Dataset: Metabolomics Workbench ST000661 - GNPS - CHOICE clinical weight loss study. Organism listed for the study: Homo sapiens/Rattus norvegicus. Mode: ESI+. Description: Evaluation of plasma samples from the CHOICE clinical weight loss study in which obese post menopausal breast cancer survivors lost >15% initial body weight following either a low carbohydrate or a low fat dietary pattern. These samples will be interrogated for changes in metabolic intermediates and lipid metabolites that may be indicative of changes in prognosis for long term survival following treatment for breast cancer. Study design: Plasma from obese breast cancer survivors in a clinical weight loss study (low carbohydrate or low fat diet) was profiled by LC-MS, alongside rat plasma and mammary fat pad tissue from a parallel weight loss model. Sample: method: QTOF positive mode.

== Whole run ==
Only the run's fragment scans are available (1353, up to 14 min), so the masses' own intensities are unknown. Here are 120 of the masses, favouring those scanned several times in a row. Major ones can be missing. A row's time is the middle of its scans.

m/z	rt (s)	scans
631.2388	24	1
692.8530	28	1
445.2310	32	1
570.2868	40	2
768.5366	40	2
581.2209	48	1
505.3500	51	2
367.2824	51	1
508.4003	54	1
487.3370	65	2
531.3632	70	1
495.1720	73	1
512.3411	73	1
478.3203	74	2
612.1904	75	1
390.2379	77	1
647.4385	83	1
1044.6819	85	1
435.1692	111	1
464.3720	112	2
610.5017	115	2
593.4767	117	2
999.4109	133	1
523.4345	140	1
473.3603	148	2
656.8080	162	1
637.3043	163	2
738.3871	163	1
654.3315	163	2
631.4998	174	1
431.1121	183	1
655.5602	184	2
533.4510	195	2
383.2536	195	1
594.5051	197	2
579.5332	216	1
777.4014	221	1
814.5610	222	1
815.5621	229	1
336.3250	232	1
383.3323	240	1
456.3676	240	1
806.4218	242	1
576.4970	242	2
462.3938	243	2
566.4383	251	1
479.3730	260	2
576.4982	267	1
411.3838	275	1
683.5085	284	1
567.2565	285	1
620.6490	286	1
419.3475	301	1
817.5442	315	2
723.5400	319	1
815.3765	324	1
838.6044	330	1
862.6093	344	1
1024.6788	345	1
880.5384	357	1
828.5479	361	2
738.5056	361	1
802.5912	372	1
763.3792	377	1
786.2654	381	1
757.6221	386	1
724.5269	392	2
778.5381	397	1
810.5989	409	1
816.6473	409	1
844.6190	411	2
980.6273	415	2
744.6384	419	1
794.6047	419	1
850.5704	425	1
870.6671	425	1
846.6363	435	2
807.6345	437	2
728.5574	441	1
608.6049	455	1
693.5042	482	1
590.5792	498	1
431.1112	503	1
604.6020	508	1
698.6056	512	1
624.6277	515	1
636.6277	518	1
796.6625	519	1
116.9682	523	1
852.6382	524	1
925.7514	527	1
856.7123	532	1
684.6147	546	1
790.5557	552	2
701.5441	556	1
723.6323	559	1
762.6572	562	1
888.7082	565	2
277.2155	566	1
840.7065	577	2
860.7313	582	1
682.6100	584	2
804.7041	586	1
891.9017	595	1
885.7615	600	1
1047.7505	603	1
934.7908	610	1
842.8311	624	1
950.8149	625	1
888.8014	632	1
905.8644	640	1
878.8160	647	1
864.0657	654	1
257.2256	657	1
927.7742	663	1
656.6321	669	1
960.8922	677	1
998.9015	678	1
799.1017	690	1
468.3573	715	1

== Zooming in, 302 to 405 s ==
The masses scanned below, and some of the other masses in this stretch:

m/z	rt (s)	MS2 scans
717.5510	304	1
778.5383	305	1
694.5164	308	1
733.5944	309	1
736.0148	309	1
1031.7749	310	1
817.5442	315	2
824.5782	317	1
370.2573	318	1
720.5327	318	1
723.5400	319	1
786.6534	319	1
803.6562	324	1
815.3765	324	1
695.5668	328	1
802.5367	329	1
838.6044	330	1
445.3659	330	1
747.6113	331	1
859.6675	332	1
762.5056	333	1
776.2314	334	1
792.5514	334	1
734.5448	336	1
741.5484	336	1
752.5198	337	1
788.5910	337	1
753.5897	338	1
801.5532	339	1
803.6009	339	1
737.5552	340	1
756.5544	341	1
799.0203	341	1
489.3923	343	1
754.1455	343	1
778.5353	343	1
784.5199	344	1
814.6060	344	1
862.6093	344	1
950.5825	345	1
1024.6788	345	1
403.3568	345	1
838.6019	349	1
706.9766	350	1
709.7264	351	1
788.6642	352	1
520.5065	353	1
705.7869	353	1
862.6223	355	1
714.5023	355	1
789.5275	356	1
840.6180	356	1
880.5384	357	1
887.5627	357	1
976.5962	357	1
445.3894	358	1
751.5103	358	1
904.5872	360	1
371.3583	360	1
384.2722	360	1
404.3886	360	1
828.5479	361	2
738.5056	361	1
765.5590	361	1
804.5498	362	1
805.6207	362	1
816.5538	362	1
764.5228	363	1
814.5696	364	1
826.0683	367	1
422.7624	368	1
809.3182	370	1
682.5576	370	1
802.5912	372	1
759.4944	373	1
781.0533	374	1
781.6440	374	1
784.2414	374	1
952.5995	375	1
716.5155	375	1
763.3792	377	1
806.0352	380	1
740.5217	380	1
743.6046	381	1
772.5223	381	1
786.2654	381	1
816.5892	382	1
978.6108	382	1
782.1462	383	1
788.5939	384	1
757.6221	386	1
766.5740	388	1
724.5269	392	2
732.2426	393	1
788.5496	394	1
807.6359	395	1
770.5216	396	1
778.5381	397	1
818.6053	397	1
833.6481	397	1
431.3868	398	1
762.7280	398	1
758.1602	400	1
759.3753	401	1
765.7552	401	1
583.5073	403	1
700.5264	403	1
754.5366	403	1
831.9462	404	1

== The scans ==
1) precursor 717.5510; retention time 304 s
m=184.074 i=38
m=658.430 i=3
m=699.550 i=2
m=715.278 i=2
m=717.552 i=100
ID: Likely formula C39H77N2O7P ([M+H]+, ion C39H78N2O7P+).
Peaks:
184.074 C5H15NO4P+
717.552 precursor

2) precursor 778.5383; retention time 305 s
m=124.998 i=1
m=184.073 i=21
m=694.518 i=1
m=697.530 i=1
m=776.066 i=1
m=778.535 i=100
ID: Fragments are those of a phosphatidylcholine. Mass fits PC 36:6, C44H76NO8P, as [M+H]+. Sum composition; the individual chains are not resolved.
Peaks:
184.073 C5H15NO4P+
694.518 C40H73NO6P+ (C4H4O2 lost)
778.535 precursor

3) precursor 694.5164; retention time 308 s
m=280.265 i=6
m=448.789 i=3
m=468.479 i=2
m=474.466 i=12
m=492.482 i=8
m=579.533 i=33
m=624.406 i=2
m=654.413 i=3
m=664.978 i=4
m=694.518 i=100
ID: Candidate ion formulas, none certain: C40H73NO6P+ 0.34. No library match.

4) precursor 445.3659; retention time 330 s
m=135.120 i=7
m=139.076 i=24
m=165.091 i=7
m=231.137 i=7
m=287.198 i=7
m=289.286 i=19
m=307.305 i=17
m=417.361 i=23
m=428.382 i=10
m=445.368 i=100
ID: Ion formula C29H49O3+; adduct and structure open. A better scan would help confirm this.

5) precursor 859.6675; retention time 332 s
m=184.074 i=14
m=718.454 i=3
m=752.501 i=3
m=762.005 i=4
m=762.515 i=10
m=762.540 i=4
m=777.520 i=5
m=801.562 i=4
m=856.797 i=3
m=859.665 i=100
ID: Likely the lipid SM 46:7;O2 (C51H91N2O6P, [M+H]+).

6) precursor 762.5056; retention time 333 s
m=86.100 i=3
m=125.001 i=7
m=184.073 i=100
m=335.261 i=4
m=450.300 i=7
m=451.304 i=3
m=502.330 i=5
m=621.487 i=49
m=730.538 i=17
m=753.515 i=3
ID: Ion formula probably C43H73NO8P+. A better scan would help confirm this.
Peaks:
184.073 C5H15NO4P+
502.330 C26H49NO6P+
621.487 C41H65O4+

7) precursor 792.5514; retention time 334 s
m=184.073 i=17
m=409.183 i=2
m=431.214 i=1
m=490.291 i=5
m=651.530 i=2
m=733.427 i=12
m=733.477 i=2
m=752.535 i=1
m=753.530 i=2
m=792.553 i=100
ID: Ion formula probably C45H79NO8P+. Class: Glycerophospholipids.
Peaks:
184.073 C5H15NO4P+
753.530 C42H76NO8P+•
792.553 precursor

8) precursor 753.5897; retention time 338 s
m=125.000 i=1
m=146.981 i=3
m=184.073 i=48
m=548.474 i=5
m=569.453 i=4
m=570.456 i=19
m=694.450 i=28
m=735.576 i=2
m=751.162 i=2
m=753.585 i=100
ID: Likely formula C43H81N2O6P ([M+H]+, ion C43H82N2O6P+).
Peaks:
184.073 C5H15NO4P+
753.585 precursor

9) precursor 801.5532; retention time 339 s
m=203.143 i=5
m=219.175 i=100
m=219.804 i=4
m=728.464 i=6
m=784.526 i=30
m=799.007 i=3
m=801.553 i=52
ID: Tentatively Irganox 3114, CC(C)(C)c1cc(Cn2c(=O)n(Cc3cc(C(C)(C)C)c(O)c(C(C)(C)C)c3)c(=O)n(Cc3cc(C(C)(C)C)c(O)c(C(C)(C)C)c3)c2=O)cc(C(C)(C)C)c1O (C48H69N3O6, [M+NH4]+). Class: Benzene and substituted derivatives.
Ranked candidates for C48H69N3O6 [M+NH4]+:
Irganox 3114, CC(C)(C)c1cc(Cn2c(=O)n(Cc3cc(C(C)(C)C)c(O)c(C(C)(C)C)c3)c(=O)n(Cc3cc(C(C)(C)C)c(O)c(C(C)(C)C)c3)c2=O)cc(C(C)(C)C)c1O 66%
something else 34%
Peaks:
203.143 C14H19O+
219.175 C15H23O+
728.464 C44H62N3O6+ (C4H11N lost)
784.526 C48H70N3O6+ (NH3 lost)
801.553 precursor

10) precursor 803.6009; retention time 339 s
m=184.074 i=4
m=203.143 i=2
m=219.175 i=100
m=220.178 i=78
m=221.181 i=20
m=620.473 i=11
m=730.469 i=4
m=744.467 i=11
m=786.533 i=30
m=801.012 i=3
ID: Tentatively the lipid SM 42:7;O2 (C47H83N2O6P, [M+H]+). This ion alone may not settle the call.
Peaks:
219.175 C15H23O+

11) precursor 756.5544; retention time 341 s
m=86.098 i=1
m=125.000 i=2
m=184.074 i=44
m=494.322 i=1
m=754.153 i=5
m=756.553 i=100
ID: phosphatidylcholine; PC 34:3; C42H78NO8P; [M+H]+.
Peaks:
125.000 C2H6O4P+
184.074 C5H15NO4P+
756.553 precursor

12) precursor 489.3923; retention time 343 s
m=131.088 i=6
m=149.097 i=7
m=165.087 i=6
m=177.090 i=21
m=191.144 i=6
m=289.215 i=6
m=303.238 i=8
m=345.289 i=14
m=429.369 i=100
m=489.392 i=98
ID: Ion formula probably C31H53O4+. A better scan would help confirm this.

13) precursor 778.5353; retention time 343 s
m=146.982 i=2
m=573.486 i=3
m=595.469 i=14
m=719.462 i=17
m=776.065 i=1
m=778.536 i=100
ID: Elutes with scan 11, and the two masses fit one molecule, C42H78NO8P, as [M+H]+ there and [M+Na]+ here. So this ion is probably C42H78NNaO8P+.
Peaks:
146.982 C2H5NaO4P+
719.462 C39H69NaO8P+ (C3H9N lost)
778.536 precursor

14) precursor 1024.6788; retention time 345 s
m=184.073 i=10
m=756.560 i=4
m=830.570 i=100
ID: Ion formula probably C52H98NO18+. A better scan would help confirm this.

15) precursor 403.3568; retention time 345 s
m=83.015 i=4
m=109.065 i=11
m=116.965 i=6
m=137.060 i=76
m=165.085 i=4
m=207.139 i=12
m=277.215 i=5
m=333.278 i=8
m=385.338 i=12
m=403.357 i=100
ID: Likely formula C27H46O2 ([M+H]+, ion C27H47O2+). A better scan would help confirm this.
Ranked candidates for C27H46O2 [M+H]+:
delta-Tocopherol, Cc1cc(O)cc2c1OC(C)(CCCC(C)CCCC(C)CCCC(C)C)CC2 36%
CC1=CC(=O)C=C(CCC(C)CCCC(C)CCCC(C)CCCC(C)C)C1=O (in silico) 7%
Cc1cc2c(cc1O)CCC(C)(CCCC(C)CCCC(C)CCCC(C)C)O2 3%
something else 54%
Peaks:
109.065 C7H9O+
137.060 C8H9O2+
277.215 C18H29O2+
333.278 C22H37O2+ (C5H10 lost)
403.357 precursor

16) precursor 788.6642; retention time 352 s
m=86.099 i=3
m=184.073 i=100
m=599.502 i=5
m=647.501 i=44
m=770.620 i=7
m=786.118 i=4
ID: Tentatively the lipid SM 39:2;O2 (C44H87N2O6P, [M+NH4]+).
Peaks:
184.073 C5H15NO4P+

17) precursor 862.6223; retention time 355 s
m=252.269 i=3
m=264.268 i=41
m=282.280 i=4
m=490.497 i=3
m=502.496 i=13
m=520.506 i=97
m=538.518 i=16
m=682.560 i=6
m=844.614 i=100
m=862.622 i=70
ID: Tentatively the lipid Hex2Cer 34:1;O2 (C46H87NO13, [M+H]+).
Peaks:
264.268 C18H34N+
282.280 C18H36NO+
502.496 C34H64NO+
538.518 C34H68NO3+
682.560 C40H76NO7+
844.614 C46H86NO12+ (H2O lost)
862.622 precursor

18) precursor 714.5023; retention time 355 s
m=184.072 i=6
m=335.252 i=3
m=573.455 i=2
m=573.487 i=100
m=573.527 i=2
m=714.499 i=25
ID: Ion formula probably C39H73NO8P+.
Peaks:
573.487 C37H65O4+
714.499 precursor

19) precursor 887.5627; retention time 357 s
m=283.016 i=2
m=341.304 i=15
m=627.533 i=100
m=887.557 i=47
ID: Tentatively the lipid PI 38:4 (C47H83O13P, [M+H]+).
Peaks:
341.304 C21H41O3+
627.533 C41H71O4+
887.557 precursor

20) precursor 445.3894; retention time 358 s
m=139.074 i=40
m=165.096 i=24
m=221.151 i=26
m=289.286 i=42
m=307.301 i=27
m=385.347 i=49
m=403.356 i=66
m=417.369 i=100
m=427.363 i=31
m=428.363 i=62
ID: Neutral losses: NH3 to 428.363. Formula: undetermined. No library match.

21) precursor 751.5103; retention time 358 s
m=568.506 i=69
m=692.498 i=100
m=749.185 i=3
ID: Ion formula probably C42H73NO8P+. The selected precursor is its M+1 isotope peak.

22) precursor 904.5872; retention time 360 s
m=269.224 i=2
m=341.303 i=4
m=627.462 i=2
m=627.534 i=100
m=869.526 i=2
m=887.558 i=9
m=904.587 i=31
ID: Comes out with scan 19, and the two masses fit one molecule, C47H83O13P, as [M+H]+ there and [M+NH4]+ here. Lipid: PI 38:4 (C47H83O13P, [M+NH4]+).
Peaks:
627.534 C41H71O4+
904.587 precursor

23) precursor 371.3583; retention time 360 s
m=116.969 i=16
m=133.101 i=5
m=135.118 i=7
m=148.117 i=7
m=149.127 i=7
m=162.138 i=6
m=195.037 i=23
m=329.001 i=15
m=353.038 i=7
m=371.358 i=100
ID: Small ions: 135.118 C10H15+, 133.101 C10H13+. Formula: undetermined. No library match.

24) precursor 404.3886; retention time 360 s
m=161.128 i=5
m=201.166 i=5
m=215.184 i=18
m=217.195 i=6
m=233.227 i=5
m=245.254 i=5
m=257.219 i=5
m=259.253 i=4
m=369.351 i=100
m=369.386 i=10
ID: Ion formula C27H50NO+; adduct and structure open. Class: Steroids and steroid derivatives. A better scan would help confirm this.
Peaks:
217.195 C16H25+
233.227 C17H29+
369.351 C27H45+ (H2O + NH3 lost)

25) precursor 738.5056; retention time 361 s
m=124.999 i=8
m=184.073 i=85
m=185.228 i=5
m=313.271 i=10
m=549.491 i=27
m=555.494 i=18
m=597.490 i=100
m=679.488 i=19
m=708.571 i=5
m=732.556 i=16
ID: Ion formula C41H73NO8P+; adduct and structure open. Class: Glycerophospholipids.
Peaks:
124.999 C2H6O4P+
184.073 C5H15NO4P+
597.490 C39H65O4+

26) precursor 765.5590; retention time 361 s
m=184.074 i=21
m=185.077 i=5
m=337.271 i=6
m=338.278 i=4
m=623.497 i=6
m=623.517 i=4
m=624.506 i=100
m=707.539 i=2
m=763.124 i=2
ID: Tentatively the lipid PC O-36:6 (C44H78NO7P, [M+H]+). The selected precursor is its M+1 isotope peak.

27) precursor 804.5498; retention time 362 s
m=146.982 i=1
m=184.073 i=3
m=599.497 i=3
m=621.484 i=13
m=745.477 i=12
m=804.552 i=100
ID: Likely formula C44H80NO8P ([M+Na]+, ion C44H80NNaO8P+). Class: Glycerophospholipids.
Peaks:
146.982 C2H5NaO4P+
745.477 C41H71NaO8P+ (C3H9N lost)
804.552 precursor

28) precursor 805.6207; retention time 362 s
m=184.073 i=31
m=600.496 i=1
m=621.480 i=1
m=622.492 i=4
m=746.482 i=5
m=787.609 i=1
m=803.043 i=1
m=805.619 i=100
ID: Likely formula C47H85N2O6P ([M+H]+, ion C47H86N2O6P+). Class: Sphingolipids. A better scan would help confirm this.
Peaks:
184.073 C5H15NO4P+
787.609 C47H84N2O5P+ (H2O lost)
805.619 precursor

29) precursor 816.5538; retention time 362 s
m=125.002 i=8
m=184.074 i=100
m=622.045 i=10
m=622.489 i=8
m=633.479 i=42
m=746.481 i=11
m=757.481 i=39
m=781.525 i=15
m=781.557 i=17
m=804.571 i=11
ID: Ion formula probably C47H79NO8P+.
Peaks:
184.074 C5H15NO4P+
757.481 C44H70O8P+ (C3H9N lost)

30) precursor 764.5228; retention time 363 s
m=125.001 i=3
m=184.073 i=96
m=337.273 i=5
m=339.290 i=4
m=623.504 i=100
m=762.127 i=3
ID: Ion formula C43H75NO8P+; adduct and structure open. Class: Glycerophospholipids.
Peaks:
184.073 C5H15NO4P+
337.273 C21H37O3+
623.504 C41H67O4+

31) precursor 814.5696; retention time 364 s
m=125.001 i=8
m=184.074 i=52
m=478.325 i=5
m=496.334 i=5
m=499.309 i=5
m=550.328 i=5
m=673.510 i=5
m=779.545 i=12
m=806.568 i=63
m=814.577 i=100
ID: Ion formula probably C46H82NNaO7P+. This spectrum alone may not be enough to confirm it.

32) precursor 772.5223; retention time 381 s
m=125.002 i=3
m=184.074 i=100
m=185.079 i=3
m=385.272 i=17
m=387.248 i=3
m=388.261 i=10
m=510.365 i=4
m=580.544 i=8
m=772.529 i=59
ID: Ion formula probably C45H75NO7P+. A better scan would help confirm this.
Peaks:
184.074 C5H15NO4P+
385.272 C18H42O6P+
388.261 C20H39NO4P+
580.544 C40H70NO+
772.529 precursor

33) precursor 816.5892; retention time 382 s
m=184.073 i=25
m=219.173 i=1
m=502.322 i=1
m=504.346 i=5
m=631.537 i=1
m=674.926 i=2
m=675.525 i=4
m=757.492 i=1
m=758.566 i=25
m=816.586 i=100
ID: Ion formula probably C46H84NNaO7P+. Class: Glycerophospholipids. This ion alone may not settle the call.
Peaks:
504.346 C26H51NO6P+
816.586 precursor

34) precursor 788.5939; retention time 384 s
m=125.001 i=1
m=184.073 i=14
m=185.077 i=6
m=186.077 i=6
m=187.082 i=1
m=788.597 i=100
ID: Ion formula probably C47H83NO6P+. This ion alone may not settle the call.
Peaks:
184.073 C5H15NO4P+
788.597 precursor

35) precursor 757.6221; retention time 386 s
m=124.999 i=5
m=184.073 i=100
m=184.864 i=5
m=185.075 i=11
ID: Lipid SM 38:2;O2 (C43H85N2O6P, [M+H]+); chains and positions are not fixed.
Peaks:
184.073 C5H15NO4P+

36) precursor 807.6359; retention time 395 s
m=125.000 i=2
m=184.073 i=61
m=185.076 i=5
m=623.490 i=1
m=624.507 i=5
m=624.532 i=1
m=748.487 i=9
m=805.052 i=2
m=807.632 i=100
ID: Tentatively the lipid SM 42:5;O2 (C47H87N2O6P, [M+H]+).
Peaks:
184.073 C5H15NO4P+
807.632 precursor

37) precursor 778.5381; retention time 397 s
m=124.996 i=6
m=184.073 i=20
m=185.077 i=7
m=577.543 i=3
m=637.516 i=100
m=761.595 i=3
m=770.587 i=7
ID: Ion formula C44H77NO8P+; adduct and structure open.

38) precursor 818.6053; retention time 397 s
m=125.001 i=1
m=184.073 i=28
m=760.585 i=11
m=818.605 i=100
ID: Likely formula C48H84NO7P ([M+H]+, ion C48H85NO7P+). A better scan would help confirm this.
Peaks:
184.073 C5H15NO4P+
818.605 precursor

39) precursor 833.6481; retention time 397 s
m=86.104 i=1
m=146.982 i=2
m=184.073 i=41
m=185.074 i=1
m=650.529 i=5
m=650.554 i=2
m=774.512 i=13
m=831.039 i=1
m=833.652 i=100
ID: Tentatively the lipid SM 44:6;O2 (C49H89N2O6P, [M+H]+).
Peaks:
184.073 C5H15NO4P+
650.529 C39H73NO4P+
833.652 precursor

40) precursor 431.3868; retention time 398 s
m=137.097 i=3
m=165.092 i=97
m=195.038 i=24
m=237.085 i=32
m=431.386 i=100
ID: Likely alpha-Tocopherol, Cc1c(C)c2c(c(C)c1O)CCC(C)(CCCC(C)CCCC(C)CCCC(C)C)O2 or a close isomer (C29H50O2, [M+H]+). Class: Prenol lipids.
Ranked candidates for C29H50O2 [M+H]+:
alpha-Tocopherol, Cc1c(C)c2c(c(C)c1O)CCC(C)(CCCC(C)CCCC(C)CCCC(C)C)O2 19%
Cc1c(C)c2c(c(C)c1O)OCC(C)(CCCC(C)CCCC(C)CCCC(C)C)C2 12%
COc1cc2c(c(C)c1C)OC(C)(CCCC(C)CCCC(C)CCCC(C)C)CC2 8%
Cc1c(C)c2c(c(C)c1O)CC(CCCC(C)CCCC(C)CCCC(C)C)C(C)O2 8%
2-hexadecyl-2,5,7,8-tetramethyl-3,4-dihydrochromen-6-ol, CCCCCCCCCCCCCCCCC1(C)CCc2c(C)c(O)c(C)c(C)c2O1 4%
something else 49%
Peaks:
165.092 C10H13O2+
431.386 precursor

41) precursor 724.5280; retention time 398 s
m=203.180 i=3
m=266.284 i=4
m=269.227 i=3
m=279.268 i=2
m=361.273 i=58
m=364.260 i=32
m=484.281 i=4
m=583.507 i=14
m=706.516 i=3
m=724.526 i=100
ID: Tentatively the lipid PE O-36:5 (C41H74NO7P, [M+H]+).
Peaks:
203.180 C15H23+
266.284 C18H36N+
269.227 C20H29+
361.273 C23H37O3+
364.260 C18H39NO4P+
484.281 C25H43NO6P+
583.507 C39H67O3+
706.516 C41H73NO6P+ (H2O lost)
724.526 precursor

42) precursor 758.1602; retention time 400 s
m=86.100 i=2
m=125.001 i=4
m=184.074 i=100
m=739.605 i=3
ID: Formula: undetermined. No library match.

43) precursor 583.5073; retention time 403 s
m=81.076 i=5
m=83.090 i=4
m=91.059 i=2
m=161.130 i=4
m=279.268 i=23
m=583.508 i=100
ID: Candidate ion formulas, none certain: C39H67O3+ 0.19. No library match.

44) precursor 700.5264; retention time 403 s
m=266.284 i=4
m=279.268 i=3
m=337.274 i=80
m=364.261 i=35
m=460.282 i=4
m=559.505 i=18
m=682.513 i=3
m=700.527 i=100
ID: Tentatively the lipid PE O-34:3 (C39H74NO7P, [M+H]+).
Peaks:
266.284 C18H36N+
337.274 C21H37O3+
364.261 C18H39NO4P+
460.282 C23H43NO6P+
700.527 precursor

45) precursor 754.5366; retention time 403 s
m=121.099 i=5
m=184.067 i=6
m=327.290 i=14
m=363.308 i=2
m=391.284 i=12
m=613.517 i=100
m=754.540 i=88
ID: Level 3: PE 37:4 | C42H76NO8P | [M+H]+. Sum composition; the individual chains are not resolved.
Peaks:
327.290 C20H39O3+
391.284 C24H39O4+
613.517 C40H69O4+
754.540 precursor

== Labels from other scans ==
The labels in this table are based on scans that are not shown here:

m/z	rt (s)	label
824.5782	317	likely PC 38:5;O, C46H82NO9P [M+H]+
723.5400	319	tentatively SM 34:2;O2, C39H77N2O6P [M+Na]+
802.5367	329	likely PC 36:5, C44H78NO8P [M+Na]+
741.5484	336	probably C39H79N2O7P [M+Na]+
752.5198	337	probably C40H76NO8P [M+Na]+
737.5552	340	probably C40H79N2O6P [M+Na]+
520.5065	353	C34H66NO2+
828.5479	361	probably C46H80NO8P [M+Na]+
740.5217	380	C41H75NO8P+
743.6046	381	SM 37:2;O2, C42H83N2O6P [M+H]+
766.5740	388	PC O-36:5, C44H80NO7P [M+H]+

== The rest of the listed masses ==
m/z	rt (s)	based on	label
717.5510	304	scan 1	probably C39H77N2O7P [M+H]+
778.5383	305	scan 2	PC 36:6, C44H76NO8P [M+H]+
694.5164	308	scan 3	no label
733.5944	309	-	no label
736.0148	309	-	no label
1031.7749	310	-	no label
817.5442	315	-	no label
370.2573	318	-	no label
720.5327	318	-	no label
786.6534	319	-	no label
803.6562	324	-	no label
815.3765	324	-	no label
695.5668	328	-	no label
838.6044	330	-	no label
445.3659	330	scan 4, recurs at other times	probably C29H49O3+ (perhaps background, or a peak's tail)
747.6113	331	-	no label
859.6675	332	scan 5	likely SM 46:7;O2, C51H91N2O6P [M+H]+
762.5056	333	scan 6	tentatively C43H73NO8P+
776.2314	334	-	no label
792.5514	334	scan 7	tentatively C45H79NO8P+
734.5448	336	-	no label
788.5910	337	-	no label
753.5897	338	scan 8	probably C43H81N2O6P [M+H]+
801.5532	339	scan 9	tentatively Irganox 3114, C48H69N3O6 [M+NH4]+, usually a lab contaminant
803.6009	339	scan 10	tentatively SM 42:7;O2, C47H83N2O6P [M+H]+
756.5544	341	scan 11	PC 34:3, C42H78NO8P [M+H]+
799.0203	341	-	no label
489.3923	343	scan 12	tentatively C31H53O4+
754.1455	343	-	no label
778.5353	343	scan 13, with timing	probably [M+Na]+ of the molecule that gives 756.5544 (PC 34:3)
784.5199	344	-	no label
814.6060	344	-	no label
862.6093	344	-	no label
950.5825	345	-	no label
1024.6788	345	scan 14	tentatively C52H98NO18+
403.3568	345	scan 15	probably C27H46O2 [M+H]+
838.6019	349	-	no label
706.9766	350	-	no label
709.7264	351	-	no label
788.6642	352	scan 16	tentatively SM 39:2;O2, C44H87N2O6P [M+NH4]+
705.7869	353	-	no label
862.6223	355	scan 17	tentatively Hex2Cer 34:1;O2, C46H87NO13 [M+H]+
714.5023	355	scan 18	tentatively C39H73NO8P+
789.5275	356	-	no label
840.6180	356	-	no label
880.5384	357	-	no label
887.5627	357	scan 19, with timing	probably [M+H]+ of the molecule that gives 904.5872 (PI 38:4)
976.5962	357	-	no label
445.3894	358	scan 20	no label
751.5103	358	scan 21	perhaps an isotope peak of C42H73NO8P+
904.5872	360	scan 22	PI 38:4, C47H83O13P [M+NH4]+
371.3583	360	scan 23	no label
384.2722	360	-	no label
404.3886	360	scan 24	probably C27H50NO+
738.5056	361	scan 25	C41H73NO8P+
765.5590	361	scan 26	perhaps an isotope peak of C44H79NO7P+
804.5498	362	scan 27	probably C44H80NO8P [M+Na]+
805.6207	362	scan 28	probably C47H85N2O6P [M+H]+
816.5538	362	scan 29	tentatively C47H79NO8P+
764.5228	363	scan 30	C43H75NO8P+
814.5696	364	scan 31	tentatively C46H82NNaO7P+
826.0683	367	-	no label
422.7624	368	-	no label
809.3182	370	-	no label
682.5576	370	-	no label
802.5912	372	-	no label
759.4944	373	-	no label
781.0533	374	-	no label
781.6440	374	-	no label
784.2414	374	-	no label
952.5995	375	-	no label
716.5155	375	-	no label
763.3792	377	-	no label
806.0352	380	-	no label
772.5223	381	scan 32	tentatively C45H75NO7P+
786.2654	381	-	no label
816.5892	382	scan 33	tentatively C46H84NNaO7P+
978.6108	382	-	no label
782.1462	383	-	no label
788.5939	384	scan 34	tentatively C47H83NO6P+
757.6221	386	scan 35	SM 38:2;O2, C43H85N2O6P [M+H]+
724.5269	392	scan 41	tentatively PE O-36:5, C41H74NO7P [M+H]+
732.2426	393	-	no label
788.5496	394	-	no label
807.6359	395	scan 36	tentatively SM 42:5;O2, C47H87N2O6P [M+H]+
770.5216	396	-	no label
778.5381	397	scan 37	probably C44H77NO8P+
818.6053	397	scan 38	probably C48H84NO7P [M+H]+
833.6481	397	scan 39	tentatively SM 44:6;O2, C49H89N2O6P [M+H]+
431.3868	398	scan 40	likely alpha-Tocopherol or an isomer, C29H50O2 [M+H]+
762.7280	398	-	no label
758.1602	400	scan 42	no label
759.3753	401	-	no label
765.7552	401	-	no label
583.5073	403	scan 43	no label
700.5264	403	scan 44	tentatively PE O-34:3, C39H74NO7P [M+H]+
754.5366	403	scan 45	PE 37:4, C42H76NO8P [M+H]+
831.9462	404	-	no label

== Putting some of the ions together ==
- At 341 s, 2 masses probably come from one molecule, PC 34:3 (C42H78NO8P): 756.5544 [M+H]+ and 778.5353 [M+Na]+.
- At 360 s, 2 masses probably come from one molecule, PI 38:4 (C47H83O13P): 904.5872 [M+NH4]+ and 887.5627 [M+H]+.